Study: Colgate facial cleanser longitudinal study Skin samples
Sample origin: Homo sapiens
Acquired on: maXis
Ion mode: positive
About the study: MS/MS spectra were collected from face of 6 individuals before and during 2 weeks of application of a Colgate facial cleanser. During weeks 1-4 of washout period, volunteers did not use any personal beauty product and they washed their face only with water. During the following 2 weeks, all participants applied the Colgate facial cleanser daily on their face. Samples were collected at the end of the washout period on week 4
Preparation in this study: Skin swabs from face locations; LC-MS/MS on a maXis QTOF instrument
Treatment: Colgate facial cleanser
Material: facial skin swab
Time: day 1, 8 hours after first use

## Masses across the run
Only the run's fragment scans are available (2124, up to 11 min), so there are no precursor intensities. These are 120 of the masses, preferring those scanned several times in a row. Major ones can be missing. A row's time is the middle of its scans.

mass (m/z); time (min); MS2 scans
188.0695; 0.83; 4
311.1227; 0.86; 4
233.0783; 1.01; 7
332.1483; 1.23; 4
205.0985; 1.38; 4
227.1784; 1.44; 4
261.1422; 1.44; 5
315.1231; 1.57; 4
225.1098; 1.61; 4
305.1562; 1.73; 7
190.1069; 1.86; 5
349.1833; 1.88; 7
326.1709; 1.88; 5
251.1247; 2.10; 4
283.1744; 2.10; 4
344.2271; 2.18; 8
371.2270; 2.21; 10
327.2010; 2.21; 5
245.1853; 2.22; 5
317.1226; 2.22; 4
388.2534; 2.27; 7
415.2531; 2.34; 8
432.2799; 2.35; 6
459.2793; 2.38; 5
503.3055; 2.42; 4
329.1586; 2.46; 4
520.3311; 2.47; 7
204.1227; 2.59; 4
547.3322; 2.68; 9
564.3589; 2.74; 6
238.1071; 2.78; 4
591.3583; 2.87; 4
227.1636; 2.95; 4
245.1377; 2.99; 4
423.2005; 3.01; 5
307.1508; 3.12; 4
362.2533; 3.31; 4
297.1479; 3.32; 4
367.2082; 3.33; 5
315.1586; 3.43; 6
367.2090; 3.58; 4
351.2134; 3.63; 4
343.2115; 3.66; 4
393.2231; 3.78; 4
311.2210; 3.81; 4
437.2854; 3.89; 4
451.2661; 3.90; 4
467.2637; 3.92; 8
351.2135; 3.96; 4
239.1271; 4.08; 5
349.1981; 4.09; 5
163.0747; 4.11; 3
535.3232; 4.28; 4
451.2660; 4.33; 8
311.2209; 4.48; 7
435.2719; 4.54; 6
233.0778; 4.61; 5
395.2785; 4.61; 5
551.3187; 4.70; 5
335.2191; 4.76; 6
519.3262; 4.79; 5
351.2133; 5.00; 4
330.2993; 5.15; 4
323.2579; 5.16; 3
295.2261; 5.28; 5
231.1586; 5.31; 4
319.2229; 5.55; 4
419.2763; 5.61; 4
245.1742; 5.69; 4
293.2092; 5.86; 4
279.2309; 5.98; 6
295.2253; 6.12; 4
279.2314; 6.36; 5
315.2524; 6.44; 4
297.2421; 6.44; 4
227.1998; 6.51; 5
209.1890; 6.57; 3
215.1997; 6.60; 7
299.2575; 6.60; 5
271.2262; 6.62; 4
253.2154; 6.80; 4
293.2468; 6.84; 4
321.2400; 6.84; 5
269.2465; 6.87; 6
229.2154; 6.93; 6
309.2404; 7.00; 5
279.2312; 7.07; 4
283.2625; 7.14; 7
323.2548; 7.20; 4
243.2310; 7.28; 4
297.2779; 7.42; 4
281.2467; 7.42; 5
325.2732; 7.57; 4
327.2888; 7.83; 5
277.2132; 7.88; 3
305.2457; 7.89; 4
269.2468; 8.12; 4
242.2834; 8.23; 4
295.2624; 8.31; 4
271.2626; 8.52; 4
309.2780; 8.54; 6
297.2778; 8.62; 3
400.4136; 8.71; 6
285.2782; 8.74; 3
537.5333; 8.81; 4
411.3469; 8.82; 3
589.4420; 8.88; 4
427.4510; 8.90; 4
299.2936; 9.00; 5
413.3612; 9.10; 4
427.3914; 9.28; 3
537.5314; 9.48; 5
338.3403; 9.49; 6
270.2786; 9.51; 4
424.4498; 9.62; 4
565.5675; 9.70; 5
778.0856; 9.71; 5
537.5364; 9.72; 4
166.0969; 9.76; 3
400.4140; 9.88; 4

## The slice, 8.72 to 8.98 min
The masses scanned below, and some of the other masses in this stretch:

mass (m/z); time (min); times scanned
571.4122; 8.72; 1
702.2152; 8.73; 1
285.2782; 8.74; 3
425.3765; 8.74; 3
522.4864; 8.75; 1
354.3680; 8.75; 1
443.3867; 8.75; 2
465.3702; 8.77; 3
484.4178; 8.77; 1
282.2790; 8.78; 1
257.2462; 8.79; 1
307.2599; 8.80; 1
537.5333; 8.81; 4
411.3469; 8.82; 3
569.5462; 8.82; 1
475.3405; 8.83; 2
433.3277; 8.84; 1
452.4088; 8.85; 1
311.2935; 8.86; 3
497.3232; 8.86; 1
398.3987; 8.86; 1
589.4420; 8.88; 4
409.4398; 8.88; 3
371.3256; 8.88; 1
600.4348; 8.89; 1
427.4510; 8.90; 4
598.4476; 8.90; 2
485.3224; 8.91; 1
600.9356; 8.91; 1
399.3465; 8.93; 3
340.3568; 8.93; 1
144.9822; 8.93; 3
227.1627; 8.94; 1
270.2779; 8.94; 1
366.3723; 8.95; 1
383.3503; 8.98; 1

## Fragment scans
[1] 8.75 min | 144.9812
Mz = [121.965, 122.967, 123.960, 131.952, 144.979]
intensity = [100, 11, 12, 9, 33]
Ion formula probably C2H7ClO3P+. Much of the strong signal is not assigned to this ion.

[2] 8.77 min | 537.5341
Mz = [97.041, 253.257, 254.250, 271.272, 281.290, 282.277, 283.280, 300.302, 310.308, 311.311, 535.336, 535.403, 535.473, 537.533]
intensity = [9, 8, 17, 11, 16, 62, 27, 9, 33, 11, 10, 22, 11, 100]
Ion formula probably C34H69N2O2+. A better scan would help confirm this.

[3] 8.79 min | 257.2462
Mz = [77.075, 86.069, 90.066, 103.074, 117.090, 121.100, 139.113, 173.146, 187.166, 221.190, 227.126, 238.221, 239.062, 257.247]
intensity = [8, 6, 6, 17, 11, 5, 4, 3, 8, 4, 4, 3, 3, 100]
Ion formula C16H33O2+; adduct and structure open. Possibly formed in the source.

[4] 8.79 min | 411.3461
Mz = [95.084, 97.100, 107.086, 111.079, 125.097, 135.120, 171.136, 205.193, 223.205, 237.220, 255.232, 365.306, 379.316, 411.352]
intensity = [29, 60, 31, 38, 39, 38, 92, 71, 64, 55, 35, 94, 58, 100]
Small ions: 107.086 C8H11+, 97.100 C7H13+. Formula: undetermined. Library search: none.

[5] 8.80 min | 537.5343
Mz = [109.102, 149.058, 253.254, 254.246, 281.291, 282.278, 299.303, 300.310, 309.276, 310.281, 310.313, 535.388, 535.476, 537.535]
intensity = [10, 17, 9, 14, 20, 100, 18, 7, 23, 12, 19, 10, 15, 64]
Ion formula probably C34H69N2O2+.
Peaks: 109.102 C8H13+; 254.246 C16H32NO+; 282.278 C18H36NO+; 299.303 C18H39N2O+; 309.276 C20H37O2+; 537.535 C34H69N2O2+ precursor
Possible structures for C34H68N2O2 [M+H]+ (probability): N-[2-(hexadecanoylamino)ethyl]hexadecanamide, CCCCCCCCCCCCCCCC(=O)NCCNC(=O)CCCCCCCCCCCCCCC 0.29; 2-hexyl-N-[2-(2-hexyldecanoylamino)ethyl]decanamide, CCCCCCCCC(CCCCCC)C(=O)NCCNC(=O)C(CCCCCC)CCCCCCCC 0.04; not listed 0.67

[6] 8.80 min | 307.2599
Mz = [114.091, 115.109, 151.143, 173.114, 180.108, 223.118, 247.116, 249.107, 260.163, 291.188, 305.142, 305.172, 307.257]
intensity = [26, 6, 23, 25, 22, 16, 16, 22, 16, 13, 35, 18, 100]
Ion formula C18H36NaO2+; adduct and structure open. Another ion of the same compound would help confirm this.

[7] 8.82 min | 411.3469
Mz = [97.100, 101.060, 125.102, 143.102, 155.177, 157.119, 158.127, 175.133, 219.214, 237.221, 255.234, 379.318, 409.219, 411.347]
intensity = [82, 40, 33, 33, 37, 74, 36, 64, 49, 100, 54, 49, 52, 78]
Ion formula probably C25H47O4+.

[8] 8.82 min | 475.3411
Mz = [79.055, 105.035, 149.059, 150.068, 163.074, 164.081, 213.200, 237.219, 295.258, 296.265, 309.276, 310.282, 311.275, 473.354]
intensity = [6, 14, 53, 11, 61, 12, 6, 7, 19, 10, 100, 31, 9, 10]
[M+H]+ of C29H46O5; a weak lead is 2-[2-[(Z)-octadec-9-enoyl]oxyethoxy]ethyl benzoate, CCCCCCCCC=CCCCCCCCC(=O)OCCOCCOC(=O)c1ccccc1 or something close to it.
Peaks: 79.055 C6H7+; 149.059 C9H9O2+; 163.074 C10H11O2+; 237.219 C16H29O+; 309.276 C20H37O2+

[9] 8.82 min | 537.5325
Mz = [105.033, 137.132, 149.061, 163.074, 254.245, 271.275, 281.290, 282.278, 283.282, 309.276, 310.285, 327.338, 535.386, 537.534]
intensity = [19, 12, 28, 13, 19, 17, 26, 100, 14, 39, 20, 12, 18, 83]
Ion formula probably C34H69N2O2+. A better scan would help confirm this.
Peaks: 105.033 C7H5O+; 137.132 C10H17+; 254.245 C16H32NO+; 271.275 C16H35N2O+; 282.278 C18H36NO+; 309.276 C20H37O2+; 327.338 C20H43N2O+; 537.534 C34H69N2O2+ precursor
Possible structures for C34H68N2O2 [M+H]+ (probability): N-[2-(hexadecanoylamino)ethyl]hexadecanamide, CCCCCCCCCCCCCCCC(=O)NCCNC(=O)CCCCCCCCCCCCCCC 0.24; 2-hexyl-N-[2-(2-hexyldecanoylamino)ethyl]decanamide, CCCCCCCCC(CCCCCC)C(=O)NCCNC(=O)C(CCCCCC)CCCCCCCC 0.05; not listed 0.71

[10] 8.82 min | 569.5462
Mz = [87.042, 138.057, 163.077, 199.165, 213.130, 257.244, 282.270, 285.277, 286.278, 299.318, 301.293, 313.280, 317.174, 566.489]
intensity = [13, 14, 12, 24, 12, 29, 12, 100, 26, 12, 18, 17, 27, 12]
Ion formula probably C36H73O4+. A better scan would help confirm this. Much of the strong signal is not assigned to this ion.

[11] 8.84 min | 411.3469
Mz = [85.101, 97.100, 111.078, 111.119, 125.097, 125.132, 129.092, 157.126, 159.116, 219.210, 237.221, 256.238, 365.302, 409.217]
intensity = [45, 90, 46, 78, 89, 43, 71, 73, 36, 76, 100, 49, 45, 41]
Ion formula probably C25H47O4+.

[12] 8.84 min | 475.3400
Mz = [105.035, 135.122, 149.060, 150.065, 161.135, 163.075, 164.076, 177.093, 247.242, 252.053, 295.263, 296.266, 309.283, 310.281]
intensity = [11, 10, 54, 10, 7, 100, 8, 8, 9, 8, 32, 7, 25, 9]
Ion formula probably C29H47O5+. A better scan would help confirm this.
Peaks: 149.060 C9H9O2+; 163.075 C10H11O2+; 247.242 C18H31+; 295.263 C19H35O2+

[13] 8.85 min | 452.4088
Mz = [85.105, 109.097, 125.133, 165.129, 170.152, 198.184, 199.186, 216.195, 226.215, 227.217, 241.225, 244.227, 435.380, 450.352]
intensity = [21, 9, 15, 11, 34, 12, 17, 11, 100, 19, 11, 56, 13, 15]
Ion formula C28H54NO3+; adduct and structure open.
Peaks: 125.133 C9H17+; 198.184 C12H24NO+; 216.195 C12H26NO2+; 226.215 C14H28NO+; 244.227 C14H30NO2+; 435.380 C28H51O3+ (NH3 lost)

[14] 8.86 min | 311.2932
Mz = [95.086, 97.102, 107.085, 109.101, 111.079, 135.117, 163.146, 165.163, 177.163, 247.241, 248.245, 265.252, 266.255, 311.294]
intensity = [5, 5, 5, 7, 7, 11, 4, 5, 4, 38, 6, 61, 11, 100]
C20H39O2+; most likely C20H38O2 as [M+H]+. No structure assigned.
Peaks: 95.086 C7H11+; 107.085 C8H11+; 109.101 C8H13+; 111.079 C7H11O+; 135.117 C10H15+; 165.163 C12H21+; 247.241 C18H31+; 265.252 C18H33O+ (C2H6O lost); 311.294 C20H39O2+ precursor

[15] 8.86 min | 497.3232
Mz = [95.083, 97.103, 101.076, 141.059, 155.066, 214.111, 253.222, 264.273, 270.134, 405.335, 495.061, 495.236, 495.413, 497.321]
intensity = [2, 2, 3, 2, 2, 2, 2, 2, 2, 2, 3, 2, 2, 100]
Appears at about the same time as scan 8, and together they fit one molecule, C29H46O5, as [M+H]+ there and [M+Na]+ here. Going by this scan only: Ion formula probably C31H45O5+. A better scan would help confirm this.

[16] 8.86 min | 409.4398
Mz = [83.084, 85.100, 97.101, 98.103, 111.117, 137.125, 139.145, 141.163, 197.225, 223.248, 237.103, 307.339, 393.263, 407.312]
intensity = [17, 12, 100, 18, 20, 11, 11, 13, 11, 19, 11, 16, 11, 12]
Ion formula probably C28H57O+.
Peaks: 85.100 C6H13+; 97.101 C7H13+; 111.117 C8H15+; 141.163 C10H21+; 197.225 C14H29+
Possible structures for C28H56O [M+H]+ (probability): octacos-19-en-11-ol, CCCCCCCCC=CCCCCCCCC(O)CCCCCCCCCC 0.20; octacos-19-en-10-ol, CCCCCCCCC=CCCCCCCCCC(O)CCCCCCCCC 0.06; octacos-21-en-10-ol, CCCCCCC=CCCCCCCCCCCC(O)CCCCCCCCC 0.05; not listed 0.69

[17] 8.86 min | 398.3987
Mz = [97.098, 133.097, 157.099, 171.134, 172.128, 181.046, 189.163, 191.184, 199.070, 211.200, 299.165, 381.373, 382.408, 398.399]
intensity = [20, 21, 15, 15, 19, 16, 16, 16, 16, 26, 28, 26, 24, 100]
Ion formula probably C25H52NO2+. Much of the strong signal is not assigned to this ion.

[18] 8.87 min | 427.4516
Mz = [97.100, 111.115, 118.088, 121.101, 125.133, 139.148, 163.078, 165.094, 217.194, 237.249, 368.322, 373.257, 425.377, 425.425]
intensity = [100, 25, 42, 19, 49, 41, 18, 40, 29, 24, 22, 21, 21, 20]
Small ions: 139.148 C10H19+, 125.133 C9H17+, 121.101 C9H13+, 97.100 C7H13+. Formula: undetermined. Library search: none.

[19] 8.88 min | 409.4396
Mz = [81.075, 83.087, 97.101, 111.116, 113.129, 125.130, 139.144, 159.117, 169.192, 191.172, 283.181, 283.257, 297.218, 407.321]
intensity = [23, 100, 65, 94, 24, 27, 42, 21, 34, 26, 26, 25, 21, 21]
Ion formula probably C28H57O+. Much of the strong signal is not assigned to this ion.

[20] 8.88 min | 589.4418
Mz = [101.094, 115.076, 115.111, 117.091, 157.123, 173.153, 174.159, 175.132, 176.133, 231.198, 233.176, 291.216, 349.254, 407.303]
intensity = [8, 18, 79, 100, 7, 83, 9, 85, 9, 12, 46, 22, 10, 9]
Small ions: 115.076 C6H11O2+. Formula: undetermined. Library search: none.

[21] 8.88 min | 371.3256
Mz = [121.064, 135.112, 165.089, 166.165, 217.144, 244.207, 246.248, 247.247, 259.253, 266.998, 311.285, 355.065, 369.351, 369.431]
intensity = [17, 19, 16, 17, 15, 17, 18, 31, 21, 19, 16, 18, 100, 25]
Ion formula probably C24H44NaO+. Another ion of the same compound would help confirm this. Much of the strong signal is not assigned to this ion.

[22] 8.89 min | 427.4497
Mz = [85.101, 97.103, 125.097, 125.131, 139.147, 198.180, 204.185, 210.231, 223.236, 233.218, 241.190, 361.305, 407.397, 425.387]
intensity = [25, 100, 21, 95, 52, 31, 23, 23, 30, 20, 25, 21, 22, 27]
Small ions: 139.147 C10H19+, 125.131 C9H17+, 125.097 C8H13O+, 85.101 C6H13+. Formula: undetermined. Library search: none.

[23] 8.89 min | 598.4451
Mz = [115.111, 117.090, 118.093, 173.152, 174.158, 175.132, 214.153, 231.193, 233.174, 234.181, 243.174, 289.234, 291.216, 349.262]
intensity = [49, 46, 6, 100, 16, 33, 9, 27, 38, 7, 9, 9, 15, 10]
C30H64NO10+; most likely C30H60O10 as [M+NH4]+. No structure assigned.
Peaks: 115.111 C7H15O+; 117.090 C6H13O2+; 173.152 C10H21O2+; 175.132 C9H19O3+; 231.193 C13H27O3+; 233.174 C12H25O4+; 243.174 C17H23O+; 291.216 C15H31O5+

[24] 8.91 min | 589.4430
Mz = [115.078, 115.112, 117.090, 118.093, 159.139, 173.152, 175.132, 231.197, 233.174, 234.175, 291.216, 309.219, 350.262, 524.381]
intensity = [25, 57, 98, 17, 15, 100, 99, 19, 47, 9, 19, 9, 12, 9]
Formula: undetermined. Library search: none.

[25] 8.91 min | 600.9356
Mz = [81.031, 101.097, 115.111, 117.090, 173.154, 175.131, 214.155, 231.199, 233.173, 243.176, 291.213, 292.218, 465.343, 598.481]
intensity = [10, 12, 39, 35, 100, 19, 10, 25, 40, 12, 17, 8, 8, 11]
Small ions: 173.154 C10H21O2+, 101.097 C6H13O+. Formula: undetermined. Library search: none.

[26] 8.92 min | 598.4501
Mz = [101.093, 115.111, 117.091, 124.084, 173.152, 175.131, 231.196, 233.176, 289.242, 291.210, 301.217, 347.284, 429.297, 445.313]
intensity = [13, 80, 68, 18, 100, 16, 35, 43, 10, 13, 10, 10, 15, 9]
Ion formula probably C30H64NO10+.
Peaks: 115.111 C7H15O+; 117.091 C6H13O2+; 173.152 C10H21O2+; 175.131 C9H19O3+; 231.196 C13H27O3+; 291.210 C22H27+; 301.217 C20H29O2+

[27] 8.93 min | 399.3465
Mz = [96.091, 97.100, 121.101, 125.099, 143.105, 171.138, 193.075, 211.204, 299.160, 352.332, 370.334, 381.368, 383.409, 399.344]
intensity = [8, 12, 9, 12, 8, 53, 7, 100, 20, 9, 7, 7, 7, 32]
C24H47O4+; most likely C24H46O4 as [M+H]+. No structure assigned. Class: Fatty Acyls.
Peaks: 97.100 C7H13+; 121.101 C9H13+; 143.105 C8H15O2+; 171.138 C10H19O2+; 211.204 C14H27O+; 399.344 C24H47O4+ precursor
Possible structures for C24H46O4 [M+H]+ (probability): Dilauroyl peroxide, CCCCCCCCCCCC(=O)OOC(=O)CCCCCCCCCCC 0.46; 7-tetradecanoyloxydecanoic acid, CCCCCCCCCCCCCC(=O)OC(CCC)CCCCCC(=O)O 0.05; 10-oxo-10-tetradecoxydecanoic acid, CCCCCCCCCCCCCCOC(=O)CCCCCCCCC(=O)O 0.04; not listed 0.45

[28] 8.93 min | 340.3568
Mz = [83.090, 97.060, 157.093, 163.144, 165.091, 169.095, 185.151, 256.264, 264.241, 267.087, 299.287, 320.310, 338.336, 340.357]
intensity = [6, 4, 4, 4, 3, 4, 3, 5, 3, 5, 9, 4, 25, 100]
Ion formula probably C22H46NO+. A better scan would help confirm this.

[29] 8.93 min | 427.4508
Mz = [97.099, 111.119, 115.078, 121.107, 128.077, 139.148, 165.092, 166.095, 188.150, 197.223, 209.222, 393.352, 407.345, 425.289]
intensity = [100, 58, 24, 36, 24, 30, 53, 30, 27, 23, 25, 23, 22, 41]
Small ions: 139.148 C10H19+. Formula: undetermined. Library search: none.

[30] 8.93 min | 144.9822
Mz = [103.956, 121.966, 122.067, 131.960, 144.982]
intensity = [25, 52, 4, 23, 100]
Probably not a sample metabolite as such: iron adduct ion, FeC3H7NO2+.

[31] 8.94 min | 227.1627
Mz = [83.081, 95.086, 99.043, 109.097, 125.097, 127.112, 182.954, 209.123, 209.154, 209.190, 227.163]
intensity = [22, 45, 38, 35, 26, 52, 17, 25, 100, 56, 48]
C13H23O3+; most likely C13H22O3 as [M+H]+. No structure assigned. A better scan would help confirm this.
Peaks: 95.086 C7H11+; 99.043 C5H7O2+; 125.097 C8H13O+; 127.112 C8H15O+; 209.154 C13H21O2+ (H2O lost); 227.163 C13H23O3+ precursor
Possible structures for C13H22O3 [M+H]+ (probability): Fresh decan-2-one, CC1CCC(C(C)C)C2(C1)OC(=O)C(C)O2 0.22; not listed 0.78

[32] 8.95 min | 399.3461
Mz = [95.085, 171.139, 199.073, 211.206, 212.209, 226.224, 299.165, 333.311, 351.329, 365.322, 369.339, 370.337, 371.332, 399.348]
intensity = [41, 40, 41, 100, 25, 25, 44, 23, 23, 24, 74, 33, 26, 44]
Ion formula probably C24H47O4+.

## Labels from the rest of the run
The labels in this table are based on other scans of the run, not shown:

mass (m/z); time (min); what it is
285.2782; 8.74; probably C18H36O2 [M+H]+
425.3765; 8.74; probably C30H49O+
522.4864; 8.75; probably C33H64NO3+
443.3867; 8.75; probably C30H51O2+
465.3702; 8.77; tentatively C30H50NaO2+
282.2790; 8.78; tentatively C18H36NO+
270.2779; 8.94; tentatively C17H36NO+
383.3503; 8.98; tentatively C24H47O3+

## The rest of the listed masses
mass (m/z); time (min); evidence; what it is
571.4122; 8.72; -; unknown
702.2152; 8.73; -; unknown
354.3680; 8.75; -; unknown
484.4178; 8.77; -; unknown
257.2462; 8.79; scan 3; probably C16H33O2+
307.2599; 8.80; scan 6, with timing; probably [M+Na]+ of the molecule that gives 285.2782 (C18H36O2)
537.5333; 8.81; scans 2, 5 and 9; tentatively C34H69N2O2+
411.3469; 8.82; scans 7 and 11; tentatively C25H47O4+
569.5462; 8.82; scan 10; tentatively C36H73O4+ (the spectrum may be mixed)
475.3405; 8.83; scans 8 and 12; tentatively 2-[2-[(Z)-octadec-9-enoyl]oxyethoxy]ethyl benzoate or an isomer, C29H46O5 [M+H]+, usually a lab contaminant
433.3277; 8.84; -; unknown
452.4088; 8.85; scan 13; C28H54NO3+
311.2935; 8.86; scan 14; probably C20H38O2 [M+H]+
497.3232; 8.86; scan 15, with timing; tentatively C31H45O5+, though it may just be [M+Na]+ of the molecule that gives 475.3405 (C29H46O5), usually a lab contaminant
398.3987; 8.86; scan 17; tentatively C25H52NO2+ (the spectrum may be mixed)
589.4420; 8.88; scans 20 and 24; unknown
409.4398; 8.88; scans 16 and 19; tentatively C28H57O+
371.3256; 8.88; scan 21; tentatively C24H44NaO+ (the spectrum may be mixed)
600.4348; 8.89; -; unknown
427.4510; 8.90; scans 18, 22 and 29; unknown
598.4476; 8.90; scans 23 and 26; probably C30H60O10 [M+NH4]+
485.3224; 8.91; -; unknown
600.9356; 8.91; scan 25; unknown
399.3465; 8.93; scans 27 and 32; probably C24H46O4 [M+H]+
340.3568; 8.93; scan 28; tentatively C22H46NO+
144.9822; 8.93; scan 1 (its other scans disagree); tentatively C2H7ClO3P+ (the spectrum may be mixed)
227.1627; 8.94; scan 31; probably C13H22O3 [M+H]+
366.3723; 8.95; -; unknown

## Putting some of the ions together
- At 8.74 min, 2 masses probably come from one molecule, C18H36O2: 285.2782 [M+H]+ and 307.2599 [M+Na]+.